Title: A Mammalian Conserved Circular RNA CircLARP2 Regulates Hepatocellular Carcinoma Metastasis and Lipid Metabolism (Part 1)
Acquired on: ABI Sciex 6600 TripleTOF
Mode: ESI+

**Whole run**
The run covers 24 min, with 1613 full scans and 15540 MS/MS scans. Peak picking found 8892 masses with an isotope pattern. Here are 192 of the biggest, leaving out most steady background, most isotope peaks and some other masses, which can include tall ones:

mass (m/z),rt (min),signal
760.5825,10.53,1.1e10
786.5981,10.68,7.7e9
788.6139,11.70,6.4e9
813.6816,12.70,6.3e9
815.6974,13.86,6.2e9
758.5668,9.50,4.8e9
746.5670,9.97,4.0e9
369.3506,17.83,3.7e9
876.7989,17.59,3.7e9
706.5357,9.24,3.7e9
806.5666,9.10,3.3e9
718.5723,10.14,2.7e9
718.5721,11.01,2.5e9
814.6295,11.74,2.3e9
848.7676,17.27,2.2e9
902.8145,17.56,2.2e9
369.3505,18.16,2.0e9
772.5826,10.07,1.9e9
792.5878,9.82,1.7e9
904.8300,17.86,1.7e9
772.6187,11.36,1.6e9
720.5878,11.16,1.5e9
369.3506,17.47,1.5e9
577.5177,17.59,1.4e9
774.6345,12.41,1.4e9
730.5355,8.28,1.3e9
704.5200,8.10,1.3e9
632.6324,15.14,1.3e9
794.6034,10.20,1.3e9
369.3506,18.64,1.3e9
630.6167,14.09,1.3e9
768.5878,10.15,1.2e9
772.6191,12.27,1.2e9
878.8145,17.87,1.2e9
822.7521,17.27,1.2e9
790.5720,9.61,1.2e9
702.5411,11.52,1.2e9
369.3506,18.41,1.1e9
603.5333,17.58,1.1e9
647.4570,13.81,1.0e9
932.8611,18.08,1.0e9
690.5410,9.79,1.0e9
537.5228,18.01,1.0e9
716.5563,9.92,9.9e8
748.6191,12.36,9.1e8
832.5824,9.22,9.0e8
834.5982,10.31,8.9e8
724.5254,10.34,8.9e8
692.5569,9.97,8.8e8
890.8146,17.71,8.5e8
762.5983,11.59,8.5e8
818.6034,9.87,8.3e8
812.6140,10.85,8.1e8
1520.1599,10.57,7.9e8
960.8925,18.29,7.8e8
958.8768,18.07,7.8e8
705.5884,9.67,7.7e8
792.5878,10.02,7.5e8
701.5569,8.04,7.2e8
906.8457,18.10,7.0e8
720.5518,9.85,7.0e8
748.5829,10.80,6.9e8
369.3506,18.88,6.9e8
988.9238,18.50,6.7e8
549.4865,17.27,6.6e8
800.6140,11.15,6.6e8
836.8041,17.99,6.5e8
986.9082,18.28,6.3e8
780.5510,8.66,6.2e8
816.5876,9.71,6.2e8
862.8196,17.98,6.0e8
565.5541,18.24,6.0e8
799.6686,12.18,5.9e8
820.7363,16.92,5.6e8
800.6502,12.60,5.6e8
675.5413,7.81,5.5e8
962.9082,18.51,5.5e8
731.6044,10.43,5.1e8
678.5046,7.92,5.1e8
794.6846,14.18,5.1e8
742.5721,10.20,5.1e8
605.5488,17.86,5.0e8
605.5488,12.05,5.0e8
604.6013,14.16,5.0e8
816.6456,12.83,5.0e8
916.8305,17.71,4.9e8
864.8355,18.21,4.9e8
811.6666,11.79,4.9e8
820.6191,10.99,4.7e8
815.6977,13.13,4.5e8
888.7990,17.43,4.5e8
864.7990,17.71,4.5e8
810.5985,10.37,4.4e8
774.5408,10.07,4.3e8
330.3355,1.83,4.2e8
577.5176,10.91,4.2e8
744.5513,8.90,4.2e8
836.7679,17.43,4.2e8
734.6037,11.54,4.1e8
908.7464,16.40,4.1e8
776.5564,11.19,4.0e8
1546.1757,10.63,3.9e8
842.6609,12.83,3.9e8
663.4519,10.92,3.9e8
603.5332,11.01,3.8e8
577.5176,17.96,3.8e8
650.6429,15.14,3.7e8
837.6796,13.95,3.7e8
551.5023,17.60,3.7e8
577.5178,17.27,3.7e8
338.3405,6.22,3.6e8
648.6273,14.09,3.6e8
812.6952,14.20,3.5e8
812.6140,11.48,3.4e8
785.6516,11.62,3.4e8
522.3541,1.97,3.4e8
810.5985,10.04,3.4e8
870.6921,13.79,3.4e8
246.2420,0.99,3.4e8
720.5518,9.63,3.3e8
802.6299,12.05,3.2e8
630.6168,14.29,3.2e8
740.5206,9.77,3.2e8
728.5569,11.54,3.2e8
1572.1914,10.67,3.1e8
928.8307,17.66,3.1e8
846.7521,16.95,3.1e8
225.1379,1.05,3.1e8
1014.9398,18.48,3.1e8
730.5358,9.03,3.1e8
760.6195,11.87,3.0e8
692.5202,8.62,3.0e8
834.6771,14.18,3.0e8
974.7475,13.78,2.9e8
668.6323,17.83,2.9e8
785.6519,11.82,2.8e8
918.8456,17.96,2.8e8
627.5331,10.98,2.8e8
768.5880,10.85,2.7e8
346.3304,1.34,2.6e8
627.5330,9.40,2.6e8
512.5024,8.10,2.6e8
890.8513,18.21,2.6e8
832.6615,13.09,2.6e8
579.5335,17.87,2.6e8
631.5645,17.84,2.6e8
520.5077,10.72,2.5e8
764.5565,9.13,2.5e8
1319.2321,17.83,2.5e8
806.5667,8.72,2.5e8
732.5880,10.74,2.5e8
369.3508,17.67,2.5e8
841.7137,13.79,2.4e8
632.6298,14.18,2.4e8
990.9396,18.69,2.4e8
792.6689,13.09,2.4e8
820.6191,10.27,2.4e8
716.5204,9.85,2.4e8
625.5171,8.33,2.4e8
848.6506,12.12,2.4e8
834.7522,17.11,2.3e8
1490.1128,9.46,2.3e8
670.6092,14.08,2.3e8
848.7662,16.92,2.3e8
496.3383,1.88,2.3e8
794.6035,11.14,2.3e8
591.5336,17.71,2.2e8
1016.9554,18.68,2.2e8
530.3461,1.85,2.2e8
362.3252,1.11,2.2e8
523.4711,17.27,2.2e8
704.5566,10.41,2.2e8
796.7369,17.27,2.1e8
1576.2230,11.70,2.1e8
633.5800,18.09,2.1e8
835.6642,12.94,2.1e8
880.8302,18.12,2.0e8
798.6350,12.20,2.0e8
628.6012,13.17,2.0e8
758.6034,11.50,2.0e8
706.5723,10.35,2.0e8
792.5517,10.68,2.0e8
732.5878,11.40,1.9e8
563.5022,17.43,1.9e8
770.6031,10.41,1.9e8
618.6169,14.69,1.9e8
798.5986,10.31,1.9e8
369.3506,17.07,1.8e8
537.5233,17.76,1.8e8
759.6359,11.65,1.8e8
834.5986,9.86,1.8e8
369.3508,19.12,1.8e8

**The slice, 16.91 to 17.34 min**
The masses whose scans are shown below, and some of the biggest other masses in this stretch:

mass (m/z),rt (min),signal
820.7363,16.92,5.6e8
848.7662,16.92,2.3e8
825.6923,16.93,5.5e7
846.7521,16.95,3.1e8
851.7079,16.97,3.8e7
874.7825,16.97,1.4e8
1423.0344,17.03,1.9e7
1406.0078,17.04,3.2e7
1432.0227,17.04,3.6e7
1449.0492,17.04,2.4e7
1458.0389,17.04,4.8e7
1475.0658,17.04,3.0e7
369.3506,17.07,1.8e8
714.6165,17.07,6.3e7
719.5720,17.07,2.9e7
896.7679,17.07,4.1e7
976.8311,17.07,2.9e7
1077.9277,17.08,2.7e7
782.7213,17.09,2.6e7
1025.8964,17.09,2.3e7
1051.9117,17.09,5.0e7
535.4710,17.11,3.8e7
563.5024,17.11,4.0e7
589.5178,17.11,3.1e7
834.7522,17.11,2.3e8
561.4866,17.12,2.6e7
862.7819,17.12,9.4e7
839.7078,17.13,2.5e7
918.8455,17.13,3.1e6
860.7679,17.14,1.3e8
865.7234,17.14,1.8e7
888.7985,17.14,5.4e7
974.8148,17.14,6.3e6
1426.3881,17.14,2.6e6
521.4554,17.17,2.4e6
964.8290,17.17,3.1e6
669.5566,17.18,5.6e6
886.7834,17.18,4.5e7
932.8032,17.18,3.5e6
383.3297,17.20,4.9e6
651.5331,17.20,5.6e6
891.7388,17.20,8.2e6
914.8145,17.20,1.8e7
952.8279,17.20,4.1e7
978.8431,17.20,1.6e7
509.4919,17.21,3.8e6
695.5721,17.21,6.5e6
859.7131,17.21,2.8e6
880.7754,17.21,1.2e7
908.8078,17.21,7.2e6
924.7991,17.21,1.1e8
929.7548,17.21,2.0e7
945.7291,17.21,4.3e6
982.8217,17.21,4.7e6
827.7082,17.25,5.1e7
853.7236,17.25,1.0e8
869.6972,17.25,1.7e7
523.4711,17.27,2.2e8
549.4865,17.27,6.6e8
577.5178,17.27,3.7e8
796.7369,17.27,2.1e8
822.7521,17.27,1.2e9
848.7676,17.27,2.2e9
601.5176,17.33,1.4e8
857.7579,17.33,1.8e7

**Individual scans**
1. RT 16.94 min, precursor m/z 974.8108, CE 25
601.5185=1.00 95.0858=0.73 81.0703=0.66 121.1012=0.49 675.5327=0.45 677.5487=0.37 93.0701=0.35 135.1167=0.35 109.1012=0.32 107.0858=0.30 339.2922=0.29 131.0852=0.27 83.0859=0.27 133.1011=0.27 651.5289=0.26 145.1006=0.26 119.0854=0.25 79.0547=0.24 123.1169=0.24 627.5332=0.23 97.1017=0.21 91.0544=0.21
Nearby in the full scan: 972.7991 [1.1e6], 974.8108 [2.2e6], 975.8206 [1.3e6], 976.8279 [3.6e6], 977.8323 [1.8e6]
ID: Ion formula C63H108NO6+; adduct and structure open.
Peaks:
- 79.0547 C6H7+
- 81.0703 C6H9+
- 83.0859 C6H11+
- 91.0544 C7H7+
- 93.0701 C7H9+
- 95.0858 C7H11+
- 97.1017 C7H13+
- 107.0858 C8H11+
- 109.1012 C8H13+
- 119.0854 C9H11+
- 121.1012 C9H13+
- 123.1169 C9H15+
- 131.0852 C10H11+
- 133.1011 C10H13+
- 135.1167 C10H15+
- 145.1006 C11H13+
- 339.2922 C24H37N+•
- 601.5185 C39H69O4+
- 627.5332 C41H71O4+
- 677.5487 C45H73O4+

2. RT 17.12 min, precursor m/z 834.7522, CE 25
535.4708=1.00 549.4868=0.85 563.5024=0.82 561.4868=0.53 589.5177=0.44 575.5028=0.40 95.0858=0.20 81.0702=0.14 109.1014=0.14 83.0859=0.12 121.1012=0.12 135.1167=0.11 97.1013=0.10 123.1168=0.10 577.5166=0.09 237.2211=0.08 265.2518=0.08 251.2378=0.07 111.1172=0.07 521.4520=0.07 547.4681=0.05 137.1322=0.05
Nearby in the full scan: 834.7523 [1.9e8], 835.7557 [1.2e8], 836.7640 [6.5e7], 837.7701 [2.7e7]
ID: triacylglycerol; TG 49:2; C52H96O6; [M+NH4]+.
Peaks:
- 81.0702 C6H9+
- 83.0859 C6H11+
- 95.0858 C7H11+
- 97.1013 C7H13+
- 109.1014 C8H13+
- 111.1172 C8H15+
- 121.1012 C9H13+
- 123.1168 C9H15+
- 135.1167 C10H15+
- 137.1322 C10H17+
- 237.2211 C16H29O+
- 251.2378 C17H31O+
- 265.2518 C18H33O+
- 535.4708 C34H63O4+
- 549.4868 C35H65O4+
- 561.4868 C36H65O4+
- 563.5024 C36H67O4+
- 575.5028 C37H67O4+
- 589.5177 C38H69O4+

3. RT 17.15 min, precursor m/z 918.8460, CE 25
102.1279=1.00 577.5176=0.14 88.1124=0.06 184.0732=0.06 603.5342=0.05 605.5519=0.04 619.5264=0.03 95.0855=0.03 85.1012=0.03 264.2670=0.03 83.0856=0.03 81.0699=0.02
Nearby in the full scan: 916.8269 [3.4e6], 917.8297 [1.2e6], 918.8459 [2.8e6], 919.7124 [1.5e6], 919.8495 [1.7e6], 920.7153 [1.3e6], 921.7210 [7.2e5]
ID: Tentative composition C58H112NO6+.
Peaks:
- 577.5176 C37H69O4+
- 603.5342 C39H71O4+
- 605.5519 C39H73O4+

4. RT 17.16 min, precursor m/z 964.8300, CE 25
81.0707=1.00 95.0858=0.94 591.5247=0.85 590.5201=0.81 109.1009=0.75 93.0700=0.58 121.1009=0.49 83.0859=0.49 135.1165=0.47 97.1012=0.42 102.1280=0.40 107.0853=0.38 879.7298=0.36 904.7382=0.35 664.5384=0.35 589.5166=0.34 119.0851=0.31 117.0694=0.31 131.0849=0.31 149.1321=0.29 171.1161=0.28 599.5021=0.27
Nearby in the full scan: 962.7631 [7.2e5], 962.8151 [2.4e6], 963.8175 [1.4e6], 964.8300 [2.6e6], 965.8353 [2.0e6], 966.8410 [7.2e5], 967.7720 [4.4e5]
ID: Tentative composition C62H110NO6+. This scan alone may not settle the call.
Peaks:
- 81.0707 C6H9+
- 83.0859 C6H11+
- 93.0700 C7H9+
- 95.0858 C7H11+
- 97.1012 C7H13+
- 107.0853 C8H11+
- 109.1009 C8H13+
- 117.0694 C9H9+
- 119.0851 C9H11+
- 121.1009 C9H13+
- 131.0849 C10H11+
- 135.1165 C10H15+
- 149.1321 C11H17+
- 171.1161 C13H15+
- 599.5021 C39H67O4+
- 879.7298 C56H97NO6+•

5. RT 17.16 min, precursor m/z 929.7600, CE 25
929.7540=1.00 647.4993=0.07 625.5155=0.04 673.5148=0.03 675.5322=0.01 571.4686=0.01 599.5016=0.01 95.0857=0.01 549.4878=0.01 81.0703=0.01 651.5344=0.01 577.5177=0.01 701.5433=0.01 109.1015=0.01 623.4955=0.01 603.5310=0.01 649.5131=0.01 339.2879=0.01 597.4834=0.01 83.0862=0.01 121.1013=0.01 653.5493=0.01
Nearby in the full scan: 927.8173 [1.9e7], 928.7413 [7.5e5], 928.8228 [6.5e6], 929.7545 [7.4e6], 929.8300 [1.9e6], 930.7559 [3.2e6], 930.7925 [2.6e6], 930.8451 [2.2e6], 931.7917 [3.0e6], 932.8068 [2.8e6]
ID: Low-mass fragments fit 121.1013 C9H13+, 109.1015 C8H13+, 95.0857 C7H11+, 81.0703 C6H9+.

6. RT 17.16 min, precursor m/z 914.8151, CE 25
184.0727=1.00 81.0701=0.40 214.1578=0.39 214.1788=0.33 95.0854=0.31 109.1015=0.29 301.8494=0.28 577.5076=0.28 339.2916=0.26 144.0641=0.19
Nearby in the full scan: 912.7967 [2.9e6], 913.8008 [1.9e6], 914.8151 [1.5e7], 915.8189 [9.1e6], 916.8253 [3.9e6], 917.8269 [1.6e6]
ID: Low-mass fragments fit 109.1015 C8H13+, 95.0854 C7H11+, 81.0701 C6H9+.

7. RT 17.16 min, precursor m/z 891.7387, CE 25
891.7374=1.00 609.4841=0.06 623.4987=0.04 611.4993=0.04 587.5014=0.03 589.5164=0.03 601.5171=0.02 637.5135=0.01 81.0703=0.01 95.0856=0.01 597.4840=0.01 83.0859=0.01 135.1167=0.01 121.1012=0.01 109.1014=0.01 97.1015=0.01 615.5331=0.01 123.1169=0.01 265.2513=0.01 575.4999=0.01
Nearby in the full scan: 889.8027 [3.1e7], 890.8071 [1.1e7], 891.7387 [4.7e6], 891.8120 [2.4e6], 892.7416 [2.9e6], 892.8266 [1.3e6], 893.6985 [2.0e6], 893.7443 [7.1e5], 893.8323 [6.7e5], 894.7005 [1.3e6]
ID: Ion C56H100NaO6+, likely [M+Na]+ of C56H100O6; structure open.
Peaks:
- 81.0703 C6H9+
- 83.0859 C6H11+
- 95.0856 C7H11+
- 97.1015 C7H13+
- 109.1014 C8H13+
- 121.1012 C9H13+
- 123.1169 C9H15+
- 135.1167 C10H15+
- 575.4999 C35H68NaO4+
- 587.5014 C36H68NaO4+
- 589.5164 C36H70NaO4+
- 597.4840 C37H66NaO4+
- 601.5171 C37H70NaO4+
- 609.4841 C38H66NaO4+
- 611.4993 C38H68NaO4+
- 891.7374 C56H100NaO6+ precursor

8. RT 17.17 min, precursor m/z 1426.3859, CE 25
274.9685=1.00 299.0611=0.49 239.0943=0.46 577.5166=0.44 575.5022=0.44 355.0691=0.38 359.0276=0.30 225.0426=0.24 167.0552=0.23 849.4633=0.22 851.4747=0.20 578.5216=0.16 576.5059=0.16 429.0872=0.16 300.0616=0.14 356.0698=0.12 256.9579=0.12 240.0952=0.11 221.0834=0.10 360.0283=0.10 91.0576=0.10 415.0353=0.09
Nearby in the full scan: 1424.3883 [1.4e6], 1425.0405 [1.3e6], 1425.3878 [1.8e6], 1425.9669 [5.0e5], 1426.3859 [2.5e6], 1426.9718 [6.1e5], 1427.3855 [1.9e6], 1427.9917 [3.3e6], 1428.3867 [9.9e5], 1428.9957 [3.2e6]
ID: Reads as siloxane background ion. This scan alone may not settle the call.

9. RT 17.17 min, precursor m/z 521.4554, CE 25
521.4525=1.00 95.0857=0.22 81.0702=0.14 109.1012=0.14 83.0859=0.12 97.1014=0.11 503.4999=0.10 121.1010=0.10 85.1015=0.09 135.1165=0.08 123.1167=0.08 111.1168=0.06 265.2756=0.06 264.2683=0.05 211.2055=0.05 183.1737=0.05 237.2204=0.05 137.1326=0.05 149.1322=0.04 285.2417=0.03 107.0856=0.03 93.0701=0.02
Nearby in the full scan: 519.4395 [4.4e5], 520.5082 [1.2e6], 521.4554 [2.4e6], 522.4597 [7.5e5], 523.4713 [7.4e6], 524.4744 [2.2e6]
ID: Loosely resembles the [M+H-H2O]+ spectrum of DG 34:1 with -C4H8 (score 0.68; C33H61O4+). Formula candidates: C33H61O4+ 0.90. Under C33H61O4+: fragment formulas: 285.2417 C17H33O3+, 237.2204 C16H29O+, 211.2055 C14H27O+, 183.1737 C12H23O+, 149.1322 C11H17+, 137.1326 C10H17+, 135.1165 C10H15+, 123.1167 C9H15+, 121.1010 C9H13+, 111.1168 C8H15+, 109.1012 C8H13+, 107.0856 C8H11+, 97.1014 C7H13+, 95.0857 C7H11+, 93.0701 C7H9+, 85.1015 C6H13+, 83.0859 C6H11+, 81.0702 C6H9+.

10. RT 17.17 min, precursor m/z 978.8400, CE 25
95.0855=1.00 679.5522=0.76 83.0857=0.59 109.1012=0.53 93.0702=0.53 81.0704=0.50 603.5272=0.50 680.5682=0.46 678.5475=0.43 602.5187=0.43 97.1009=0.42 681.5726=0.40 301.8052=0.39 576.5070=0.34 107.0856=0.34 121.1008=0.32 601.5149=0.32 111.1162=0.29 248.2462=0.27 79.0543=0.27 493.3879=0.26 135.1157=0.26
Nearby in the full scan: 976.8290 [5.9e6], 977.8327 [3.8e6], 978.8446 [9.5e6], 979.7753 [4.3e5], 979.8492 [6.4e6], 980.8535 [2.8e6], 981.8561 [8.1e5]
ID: Low-mass fragments fit 121.1008 C9H13+, 109.1012 C8H13+, 107.0856 C8H11+, 97.1009 C7H13+, 95.0855 C7H11+, 93.0702 C7H9+, 83.0857 C6H11+, 81.0704 C6H9+, 79.0543 C6H7+.

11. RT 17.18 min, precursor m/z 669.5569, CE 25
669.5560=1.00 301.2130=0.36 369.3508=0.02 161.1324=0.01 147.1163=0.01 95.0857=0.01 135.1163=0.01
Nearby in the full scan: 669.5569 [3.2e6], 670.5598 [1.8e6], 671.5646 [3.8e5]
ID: A weak lead: CE 18:3, C45H74O2, [M+Na]+.
Peaks:
- 301.2130 C18H30NaO2+
- 369.3508 C27H45+
- 669.5560 C45H74NaO2+ precursor

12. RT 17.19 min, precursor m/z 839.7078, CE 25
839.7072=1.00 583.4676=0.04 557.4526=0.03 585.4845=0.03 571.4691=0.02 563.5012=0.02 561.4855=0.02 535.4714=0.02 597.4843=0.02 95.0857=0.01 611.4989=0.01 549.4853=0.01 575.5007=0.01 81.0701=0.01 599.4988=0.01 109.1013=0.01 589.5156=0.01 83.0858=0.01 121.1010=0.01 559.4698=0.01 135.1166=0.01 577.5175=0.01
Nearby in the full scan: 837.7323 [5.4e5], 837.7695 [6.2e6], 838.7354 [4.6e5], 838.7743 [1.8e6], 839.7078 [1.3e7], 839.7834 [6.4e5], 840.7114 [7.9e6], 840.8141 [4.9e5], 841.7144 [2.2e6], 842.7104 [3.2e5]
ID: Appears at about the same time as scan 2, and together they fit one molecule, C52H96O6, as [M+NH4]+ there and [M+Na]+ here. That would make the ion C52H96NaO6+.
Peaks:
- 81.0701 C6H9+
- 83.0858 C6H11+
- 95.0857 C7H11+
- 109.1013 C8H13+
- 121.1010 C9H13+
- 135.1166 C10H15+
- 549.4853 C33H66NaO4+
- 557.4526 C34H62NaO4+
- 559.4698 C34H64NaO4+
- 561.4855 C34H66NaO4+
- 563.5012 C34H68NaO4+
- 571.4691 C35H64NaO4+
- 575.5007 C35H68NaO4+
- 585.4845 C36H66NaO4+
- 589.5156 C36H70NaO4+
- 597.4843 C37H66NaO4+
- 839.7072 C52H96NaO6+ precursor

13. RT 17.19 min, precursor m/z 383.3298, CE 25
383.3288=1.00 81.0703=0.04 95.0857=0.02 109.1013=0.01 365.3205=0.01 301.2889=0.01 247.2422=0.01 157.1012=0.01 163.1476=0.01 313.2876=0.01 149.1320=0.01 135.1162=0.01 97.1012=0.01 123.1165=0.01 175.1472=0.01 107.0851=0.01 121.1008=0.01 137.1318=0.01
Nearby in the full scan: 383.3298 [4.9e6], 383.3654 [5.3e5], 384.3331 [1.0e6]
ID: Ion C27H43O+, likely [M+H]+ of C27H42O; structure open. Class: Steroids and steroid derivatives.
Chance of each structure:
- 3,5-cholestadien-7-one, CC(C)CCCC(C)C1CCC2C3C(=O)C=C4C=CCCC4(C)C3CCC12C as [M+H]+: 0.32
- CC(C)CCCC(C)C1CCC2C3=CC=C4CC(=O)CCC4(C)C3CCC21C as [M+H]+: 0.13
- 7-Oxocholesterol, CC(C)CCCC(C)C1CCC2C3C(=O)C=C4CC(O)CCC4(C)C3CCC12C as [M+H-H2O]+: 0.04
- CC(C)CCCC(C)C1CCC2C3C(C=O)=C4C=CCCC4(C)C3CCC12C as [M+H]+: 0.04
- none of these: 0.47
Peaks:
- 81.0703 C6H9+
- 95.0857 C7H11+
- 97.1012 C7H13+
- 107.0851 C8H11+
- 109.1013 C8H13+
- 121.1008 C9H13+
- 123.1165 C9H15+
- 135.1162 C10H15+
- 137.1318 C10H17+
- 149.1320 C11H17+
- 157.1012 C12H13+
- 163.1476 C12H19+
- 175.1472 C13H19+
- 247.2422 C18H31+ loss of C9H12O
- 301.2889 C22H37+ loss of C5H6O
- 365.3205 C27H41+ loss of H2O
- 383.3288 C27H43O+ precursor

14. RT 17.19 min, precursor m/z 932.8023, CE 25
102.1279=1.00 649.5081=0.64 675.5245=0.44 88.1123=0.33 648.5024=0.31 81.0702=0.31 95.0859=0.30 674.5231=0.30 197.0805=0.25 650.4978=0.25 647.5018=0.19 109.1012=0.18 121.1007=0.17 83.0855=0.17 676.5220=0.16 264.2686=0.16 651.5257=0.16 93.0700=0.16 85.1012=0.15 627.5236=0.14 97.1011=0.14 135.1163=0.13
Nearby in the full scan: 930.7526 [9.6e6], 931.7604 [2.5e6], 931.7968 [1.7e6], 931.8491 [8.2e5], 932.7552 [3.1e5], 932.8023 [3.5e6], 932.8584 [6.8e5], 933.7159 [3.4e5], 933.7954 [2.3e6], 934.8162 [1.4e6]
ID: Low-mass fragments fit 121.1007 C9H13+, 109.1012 C8H13+, 102.1279 C6H16N+, 97.1011 C7H13+, 95.0859 C7H11+, 93.0700 C7H9+, 88.1123 C5H14N+, 85.1012 C6H13+, 83.0855 C6H11+, 81.0702 C6H9+.

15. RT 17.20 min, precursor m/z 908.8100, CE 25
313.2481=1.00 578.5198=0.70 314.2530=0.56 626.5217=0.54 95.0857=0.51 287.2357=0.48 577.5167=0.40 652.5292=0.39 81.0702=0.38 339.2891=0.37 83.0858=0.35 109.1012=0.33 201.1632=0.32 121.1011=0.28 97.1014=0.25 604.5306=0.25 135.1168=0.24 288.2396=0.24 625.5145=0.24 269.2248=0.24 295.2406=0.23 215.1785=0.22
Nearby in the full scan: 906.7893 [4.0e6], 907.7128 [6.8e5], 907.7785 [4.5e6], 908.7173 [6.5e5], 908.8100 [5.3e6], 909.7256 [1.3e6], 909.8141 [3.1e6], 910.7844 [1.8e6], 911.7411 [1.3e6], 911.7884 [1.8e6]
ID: Low-mass fragments fit 135.1168 C10H15+, 121.1011 C9H13+, 109.1012 C8H13+, 97.1014 C7H13+, 95.0857 C7H11+, 83.0858 C6H11+, 81.0702 C6H9+.

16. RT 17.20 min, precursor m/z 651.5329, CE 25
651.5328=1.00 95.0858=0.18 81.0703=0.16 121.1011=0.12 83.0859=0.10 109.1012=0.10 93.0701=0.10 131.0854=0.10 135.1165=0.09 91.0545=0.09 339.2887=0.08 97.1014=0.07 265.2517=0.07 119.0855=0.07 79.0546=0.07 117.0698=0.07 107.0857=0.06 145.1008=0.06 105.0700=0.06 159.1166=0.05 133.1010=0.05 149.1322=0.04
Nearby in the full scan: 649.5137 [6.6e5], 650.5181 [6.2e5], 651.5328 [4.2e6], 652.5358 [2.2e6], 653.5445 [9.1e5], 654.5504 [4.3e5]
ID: Ion C43H71O4+, likely [M+H-H2O]+ of C43H72O5; structure open. Class: Glycerolipids.
Peaks:
- 79.0546 C6H7+
- 81.0703 C6H9+
- 83.0859 C6H11+
- 91.0545 C7H7+
- 93.0701 C7H9+
- 95.0858 C7H11+
- 97.1014 C7H13+
- 105.0700 C8H9+
- 107.0857 C8H11+
- 109.1012 C8H13+
- 117.0698 C9H9+
- 119.0855 C9H11+
- 121.1011 C9H13+
- 131.0854 C10H11+
- 133.1010 C10H13+
- 135.1165 C10H15+
- 145.1008 C11H13+
- 149.1322 C11H17+
- 159.1166 C12H15+
- 339.2887 C21H39O3+
- 651.5328 C43H71O4+ precursor

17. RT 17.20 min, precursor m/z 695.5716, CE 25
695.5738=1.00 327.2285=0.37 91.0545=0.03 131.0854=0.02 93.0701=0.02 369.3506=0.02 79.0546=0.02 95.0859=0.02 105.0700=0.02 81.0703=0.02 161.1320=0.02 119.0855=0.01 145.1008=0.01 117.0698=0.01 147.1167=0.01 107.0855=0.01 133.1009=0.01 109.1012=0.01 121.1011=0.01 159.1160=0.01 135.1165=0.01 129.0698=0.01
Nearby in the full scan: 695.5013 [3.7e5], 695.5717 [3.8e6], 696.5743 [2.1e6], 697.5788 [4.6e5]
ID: Probably CE 20:4, C47H76O2, as [M+Na]+.
Peaks:
- 79.0546 C6H7+
- 81.0703 C6H9+
- 91.0545 C7H7+
- 93.0701 C7H9+
- 95.0859 C7H11+
- 105.0700 C8H9+
- 131.0854 C10H11+
- 161.1320 C12H17+
- 327.2285 C20H32NaO2+
- 695.5738 C47H76NaO2+ precursor

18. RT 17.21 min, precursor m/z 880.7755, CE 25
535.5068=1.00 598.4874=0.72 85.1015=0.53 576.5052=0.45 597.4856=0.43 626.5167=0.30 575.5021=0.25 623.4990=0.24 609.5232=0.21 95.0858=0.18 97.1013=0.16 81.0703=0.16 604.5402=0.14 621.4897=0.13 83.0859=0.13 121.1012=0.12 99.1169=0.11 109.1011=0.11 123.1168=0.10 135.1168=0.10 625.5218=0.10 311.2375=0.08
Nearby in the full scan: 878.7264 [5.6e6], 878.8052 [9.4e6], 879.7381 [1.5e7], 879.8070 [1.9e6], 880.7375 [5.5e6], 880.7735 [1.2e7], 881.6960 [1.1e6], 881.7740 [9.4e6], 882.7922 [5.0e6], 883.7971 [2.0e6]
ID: Low-mass fragments fit 135.1168 C10H15+, 123.1168 C9H15+, 121.1012 C9H13+, 109.1011 C8H13+, 99.1169 C7H15+, 97.1013 C7H13+, 95.0858 C7H11+, 85.1015 C6H13+, 83.0859 C6H11+, 81.0703 C6H9+.

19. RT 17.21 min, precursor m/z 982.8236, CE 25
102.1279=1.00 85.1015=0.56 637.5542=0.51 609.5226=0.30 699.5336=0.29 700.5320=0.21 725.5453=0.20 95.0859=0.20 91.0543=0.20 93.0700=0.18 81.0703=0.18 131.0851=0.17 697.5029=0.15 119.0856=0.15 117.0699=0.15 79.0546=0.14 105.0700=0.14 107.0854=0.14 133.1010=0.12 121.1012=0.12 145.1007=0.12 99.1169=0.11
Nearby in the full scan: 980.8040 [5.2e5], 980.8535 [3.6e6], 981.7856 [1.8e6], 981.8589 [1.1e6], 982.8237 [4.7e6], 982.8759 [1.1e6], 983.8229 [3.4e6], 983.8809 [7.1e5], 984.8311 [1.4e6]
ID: Low-mass fragments fit 145.1007 C11H13+, 133.1010 C10H13+, 131.0851 C10H11+, 121.1012 C9H13+, 119.0856 C9H11+, 117.0699 C9H9+, 107.0854 C8H11+, 105.0700 C8H9+, 102.1279 C6H16N+, 99.1169 C7H15+, 95.0859 C7H11+, 93.0700 C7H9+, 91.0543 C7H7+, 85.1015 C6H13+, 81.0703 C6H9+, 79.0546 C6H7+. Commonly read as 91.0543 (benzyl or tropylium), though other structures fit.

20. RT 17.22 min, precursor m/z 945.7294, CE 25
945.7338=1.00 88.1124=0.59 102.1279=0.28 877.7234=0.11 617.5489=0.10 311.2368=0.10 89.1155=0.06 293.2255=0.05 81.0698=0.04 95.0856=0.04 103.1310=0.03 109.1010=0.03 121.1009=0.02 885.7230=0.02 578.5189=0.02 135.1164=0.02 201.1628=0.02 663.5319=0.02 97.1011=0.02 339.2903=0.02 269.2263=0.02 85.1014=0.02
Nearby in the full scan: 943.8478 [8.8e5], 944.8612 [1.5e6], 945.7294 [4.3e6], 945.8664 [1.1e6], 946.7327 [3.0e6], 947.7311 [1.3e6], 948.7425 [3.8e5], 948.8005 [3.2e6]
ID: Ion formula C59H102KO6+; adduct and structure open. This ion alone may not settle the call.

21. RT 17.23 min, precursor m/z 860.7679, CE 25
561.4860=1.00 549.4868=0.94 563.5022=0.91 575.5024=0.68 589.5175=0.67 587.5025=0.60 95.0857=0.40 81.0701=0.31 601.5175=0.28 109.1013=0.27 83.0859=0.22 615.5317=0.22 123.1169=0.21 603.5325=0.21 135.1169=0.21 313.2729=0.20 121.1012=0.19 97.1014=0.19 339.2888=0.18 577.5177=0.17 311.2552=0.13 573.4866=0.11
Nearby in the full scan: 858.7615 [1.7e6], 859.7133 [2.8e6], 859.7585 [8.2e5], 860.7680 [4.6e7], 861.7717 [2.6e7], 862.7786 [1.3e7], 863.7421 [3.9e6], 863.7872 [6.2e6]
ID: [M+NH4]+ of TG 51:3, C54H98O6 (rule-based lipid annotation).
Peaks:
- 81.0701 C6H9+
- 83.0859 C6H11+
- 95.0857 C7H11+
- 97.1014 C7H13+
- 109.1013 C8H13+
- 121.1012 C9H13+
- 123.1169 C9H15+
- 135.1169 C10H15+
- 313.2729 C19H37O3+
- 339.2888 C21H39O3+
- 549.4868 C35H65O4+
- 563.5022 C36H67O4+
- 573.4866 C37H65O4+
- 575.5024 C37H67O4+
- 577.5177 C37H69O4+
- 587.5025 C38H67O4+
- 589.5175 C38H69O4+
- 601.5175 C39H69O4+

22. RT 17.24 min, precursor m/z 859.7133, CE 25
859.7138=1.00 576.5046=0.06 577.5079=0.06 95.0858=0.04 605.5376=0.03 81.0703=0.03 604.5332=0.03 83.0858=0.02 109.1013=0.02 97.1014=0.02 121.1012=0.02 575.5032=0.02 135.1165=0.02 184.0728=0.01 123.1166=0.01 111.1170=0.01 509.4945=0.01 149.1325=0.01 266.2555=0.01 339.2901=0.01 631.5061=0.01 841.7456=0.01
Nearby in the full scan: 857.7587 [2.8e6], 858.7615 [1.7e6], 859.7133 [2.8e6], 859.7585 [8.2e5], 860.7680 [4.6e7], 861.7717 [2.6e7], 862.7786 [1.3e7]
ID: Low-mass fragments fit 149.1325 C11H17+, 135.1165 C10H15+, 123.1166 C9H15+, 121.1012 C9H13+, 111.1170 C8H15+, 109.1013 C8H13+, 97.1014 C7H13+, 95.0858 C7H11+, 83.0858 C6H11+, 81.0703 C6H9+.

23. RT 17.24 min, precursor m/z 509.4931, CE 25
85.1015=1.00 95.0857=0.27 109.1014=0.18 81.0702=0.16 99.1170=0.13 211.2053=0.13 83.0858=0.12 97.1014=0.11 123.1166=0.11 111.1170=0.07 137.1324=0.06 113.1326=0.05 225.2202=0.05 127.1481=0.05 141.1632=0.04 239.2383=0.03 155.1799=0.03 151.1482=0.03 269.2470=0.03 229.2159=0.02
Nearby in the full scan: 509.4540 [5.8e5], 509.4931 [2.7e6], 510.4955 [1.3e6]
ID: Tentative composition C33H65O3+.
Peaks:
- 81.0702 C6H9+
- 83.0858 C6H11+
- 85.1015 C6H13+
- 95.0857 C7H11+
- 97.1014 C7H13+
- 99.1170 C7H15+
- 109.1014 C8H13+
- 111.1170 C8H15+
- 113.1326 C8H17+
- 123.1166 C9H15+
- 127.1481 C9H19+
- 137.1324 C10H17+
- 211.2053 C14H27O+

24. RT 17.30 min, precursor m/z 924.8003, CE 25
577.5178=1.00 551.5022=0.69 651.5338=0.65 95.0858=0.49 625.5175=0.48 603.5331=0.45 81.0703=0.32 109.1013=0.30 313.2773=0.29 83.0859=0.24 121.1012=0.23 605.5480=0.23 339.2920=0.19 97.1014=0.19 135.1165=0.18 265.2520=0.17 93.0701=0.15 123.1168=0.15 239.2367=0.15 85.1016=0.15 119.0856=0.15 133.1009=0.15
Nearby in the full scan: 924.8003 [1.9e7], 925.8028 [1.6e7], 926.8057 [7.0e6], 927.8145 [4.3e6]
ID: Comes out with scan 20, and the two masses fit one molecule, C59H102O6, as [M+K]+ there and [M+NH4]+ here. The ion is then C59H106NO6+.
Peaks:
- 81.0703 C6H9+
- 83.0859 C6H11+
- 85.1016 C6H13+
- 93.0701 C7H9+
- 95.0858 C7H11+
- 97.1014 C7H13+
- 109.1013 C8H13+
- 119.0856 C9H11+
- 121.1012 C9H13+
- 123.1168 C9H15+
- 133.1009 C10H13+
- 135.1165 C10H15+
- 239.2367 C16H31O+
- 265.2520 C18H33O+
- 313.2773 C22H35N+•
- 339.2920 C24H37N+•
- 551.5022 C35H67O4+
- 577.5178 C37H69O4+
- 603.5331 C39H71O4+
- 625.5175 C41H69O4+
- 651.5338 C43H71O4+

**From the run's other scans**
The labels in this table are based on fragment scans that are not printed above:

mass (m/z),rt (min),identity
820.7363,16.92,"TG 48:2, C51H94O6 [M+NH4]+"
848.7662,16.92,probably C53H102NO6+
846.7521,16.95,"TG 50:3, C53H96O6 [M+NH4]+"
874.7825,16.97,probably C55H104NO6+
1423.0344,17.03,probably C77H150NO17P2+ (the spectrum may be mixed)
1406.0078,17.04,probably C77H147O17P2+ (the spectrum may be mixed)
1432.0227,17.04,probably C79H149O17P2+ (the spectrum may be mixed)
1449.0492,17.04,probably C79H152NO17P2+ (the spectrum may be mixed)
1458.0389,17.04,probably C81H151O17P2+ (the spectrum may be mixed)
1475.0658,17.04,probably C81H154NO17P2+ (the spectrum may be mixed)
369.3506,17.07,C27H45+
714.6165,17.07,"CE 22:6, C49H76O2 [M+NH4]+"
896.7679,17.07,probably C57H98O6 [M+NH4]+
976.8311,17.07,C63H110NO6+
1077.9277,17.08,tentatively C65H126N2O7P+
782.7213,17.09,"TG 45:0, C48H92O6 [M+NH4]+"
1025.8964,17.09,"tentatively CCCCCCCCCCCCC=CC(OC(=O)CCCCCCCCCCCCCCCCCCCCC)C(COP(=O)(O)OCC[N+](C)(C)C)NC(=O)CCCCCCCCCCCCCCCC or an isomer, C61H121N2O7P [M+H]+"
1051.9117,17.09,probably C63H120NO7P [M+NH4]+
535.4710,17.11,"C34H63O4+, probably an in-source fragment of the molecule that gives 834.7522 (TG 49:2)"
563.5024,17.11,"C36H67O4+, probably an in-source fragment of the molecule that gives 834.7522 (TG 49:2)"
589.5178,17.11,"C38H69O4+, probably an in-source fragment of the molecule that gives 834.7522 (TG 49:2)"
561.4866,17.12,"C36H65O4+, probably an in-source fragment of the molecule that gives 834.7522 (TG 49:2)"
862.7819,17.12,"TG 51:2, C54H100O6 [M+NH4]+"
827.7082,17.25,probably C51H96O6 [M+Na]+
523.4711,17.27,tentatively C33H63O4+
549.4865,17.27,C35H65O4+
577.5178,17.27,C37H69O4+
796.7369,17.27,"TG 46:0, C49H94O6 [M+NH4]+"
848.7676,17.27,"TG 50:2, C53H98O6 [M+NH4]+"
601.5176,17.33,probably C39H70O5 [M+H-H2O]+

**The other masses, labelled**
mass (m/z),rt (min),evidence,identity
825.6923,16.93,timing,probably [M+Na]+ of the molecule that gives 820.7363 (TG 48:2)
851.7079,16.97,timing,probably [M+Na]+ of the molecule that gives 846.7521 (TG 50:3)
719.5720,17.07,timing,probably [M+Na]+ of the molecule that gives 714.6165 (CE 22:6)
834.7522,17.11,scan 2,"TG 49:2, C52H96O6 [M+NH4]+"
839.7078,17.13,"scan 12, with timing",probably [M+Na]+ of the molecule that gives 834.7522 (TG 49:2)
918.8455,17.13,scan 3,tentatively C58H112NO6+
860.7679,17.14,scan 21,"TG 51:3, C54H98O6 [M+NH4]+"
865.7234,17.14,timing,probably [M+Na]+ of the molecule that gives 860.7679 (TG 51:3)
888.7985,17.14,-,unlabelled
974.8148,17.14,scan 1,C63H108NO6+
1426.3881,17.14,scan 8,probably a siloxane background ion
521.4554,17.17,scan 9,unlabelled
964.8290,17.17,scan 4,tentatively C62H110NO6+
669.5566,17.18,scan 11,"tentatively CE 18:3, C45H74O2 [M+Na]+"
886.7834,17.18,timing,probably [M+NH4]+ of the molecule that gives 891.7388 (C56H100O6)
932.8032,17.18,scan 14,unlabelled
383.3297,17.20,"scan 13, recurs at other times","probably C27H42O [M+H]+ (perhaps background, or a peak's tail)"
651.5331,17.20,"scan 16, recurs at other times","probably C43H72O5 [M+H-H2O]+ (perhaps background, or a peak's tail)"
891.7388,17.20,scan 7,probably C56H100O6 [M+Na]+
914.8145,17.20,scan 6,unlabelled
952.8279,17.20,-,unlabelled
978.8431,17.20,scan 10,unlabelled
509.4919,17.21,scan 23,tentatively C33H65O3+
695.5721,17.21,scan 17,"likely CE 20:4, C47H76O2 [M+Na]+"
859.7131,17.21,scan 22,unlabelled
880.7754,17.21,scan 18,unlabelled
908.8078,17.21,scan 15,unlabelled
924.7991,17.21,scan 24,"C59H106NO6+, which with 929.7548 and 945.7291 fits [M+NH4]+ of C59H102O6"
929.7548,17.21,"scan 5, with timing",probably [M+Na]+ of the molecule that gives 924.7991 (C59H102O6)
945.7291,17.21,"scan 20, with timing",probably [M+K]+ of the molecule that gives 924.7991 (C59H102O6)
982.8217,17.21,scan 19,unlabelled
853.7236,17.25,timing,probably [M+Na]+ of the molecule that gives 848.7676 (TG 50:2)
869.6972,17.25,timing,probably [M+K]+ of the molecule that gives 848.7676 (TG 50:2)
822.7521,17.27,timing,probably [M+NH4]+ of the molecule that gives 827.7082 (C51H96O6)
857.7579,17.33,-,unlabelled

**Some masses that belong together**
- At 16.92 min, 2 masses probably come from one molecule, TG 48:2 (C51H94O6): 820.7363 [M+NH4]+ and 825.6923 [M+Na]+.
- At 16.95 min, 2 masses probably come from one molecule, TG 50:3 (C53H96O6): 846.7521 [M+NH4]+ and 851.7079 [M+Na]+.
- At 17.07 min, 2 masses probably come from one molecule, CE 22:6 (C49H76O2): 714.6165 [M+NH4]+ and 719.5720 [M+Na]+.
- At 17.11 min, 6 masses probably come from one molecule, TG 49:2 (C52H96O6): 834.7522 [M+NH4]+, 839.7078 [M+Na]+, 535.4710 fragment, 561.4866 fragment, 563.5024 fragment and 589.5178 fragment.
- At 17.14 min, 2 masses probably come from one molecule, TG 51:3 (C54H98O6): 860.7679 [M+NH4]+ and 865.7234 [M+Na]+.
- At 17.20 min, 2 masses probably come from one molecule, C56H100O6: 891.7388 [M+Na]+ and 886.7834 [M+NH4]+.
- At 17.21 min, 3 masses probably come from one molecule, C59H102O6: 924.7991 [M+NH4]+, 929.7548 [M+Na]+ and 945.7291 [M+K]+.
- At 17.25 min, 2 masses probably come from one molecule, C51H96O6: 827.7082 [M+Na]+ and 822.7521 [M+NH4]+.
- At 17.27 min, 3 masses probably come from one molecule, TG 50:2 (C53H98O6): 848.7676 [M+NH4]+, 853.7236 [M+Na]+ and 869.6972 [M+K]+.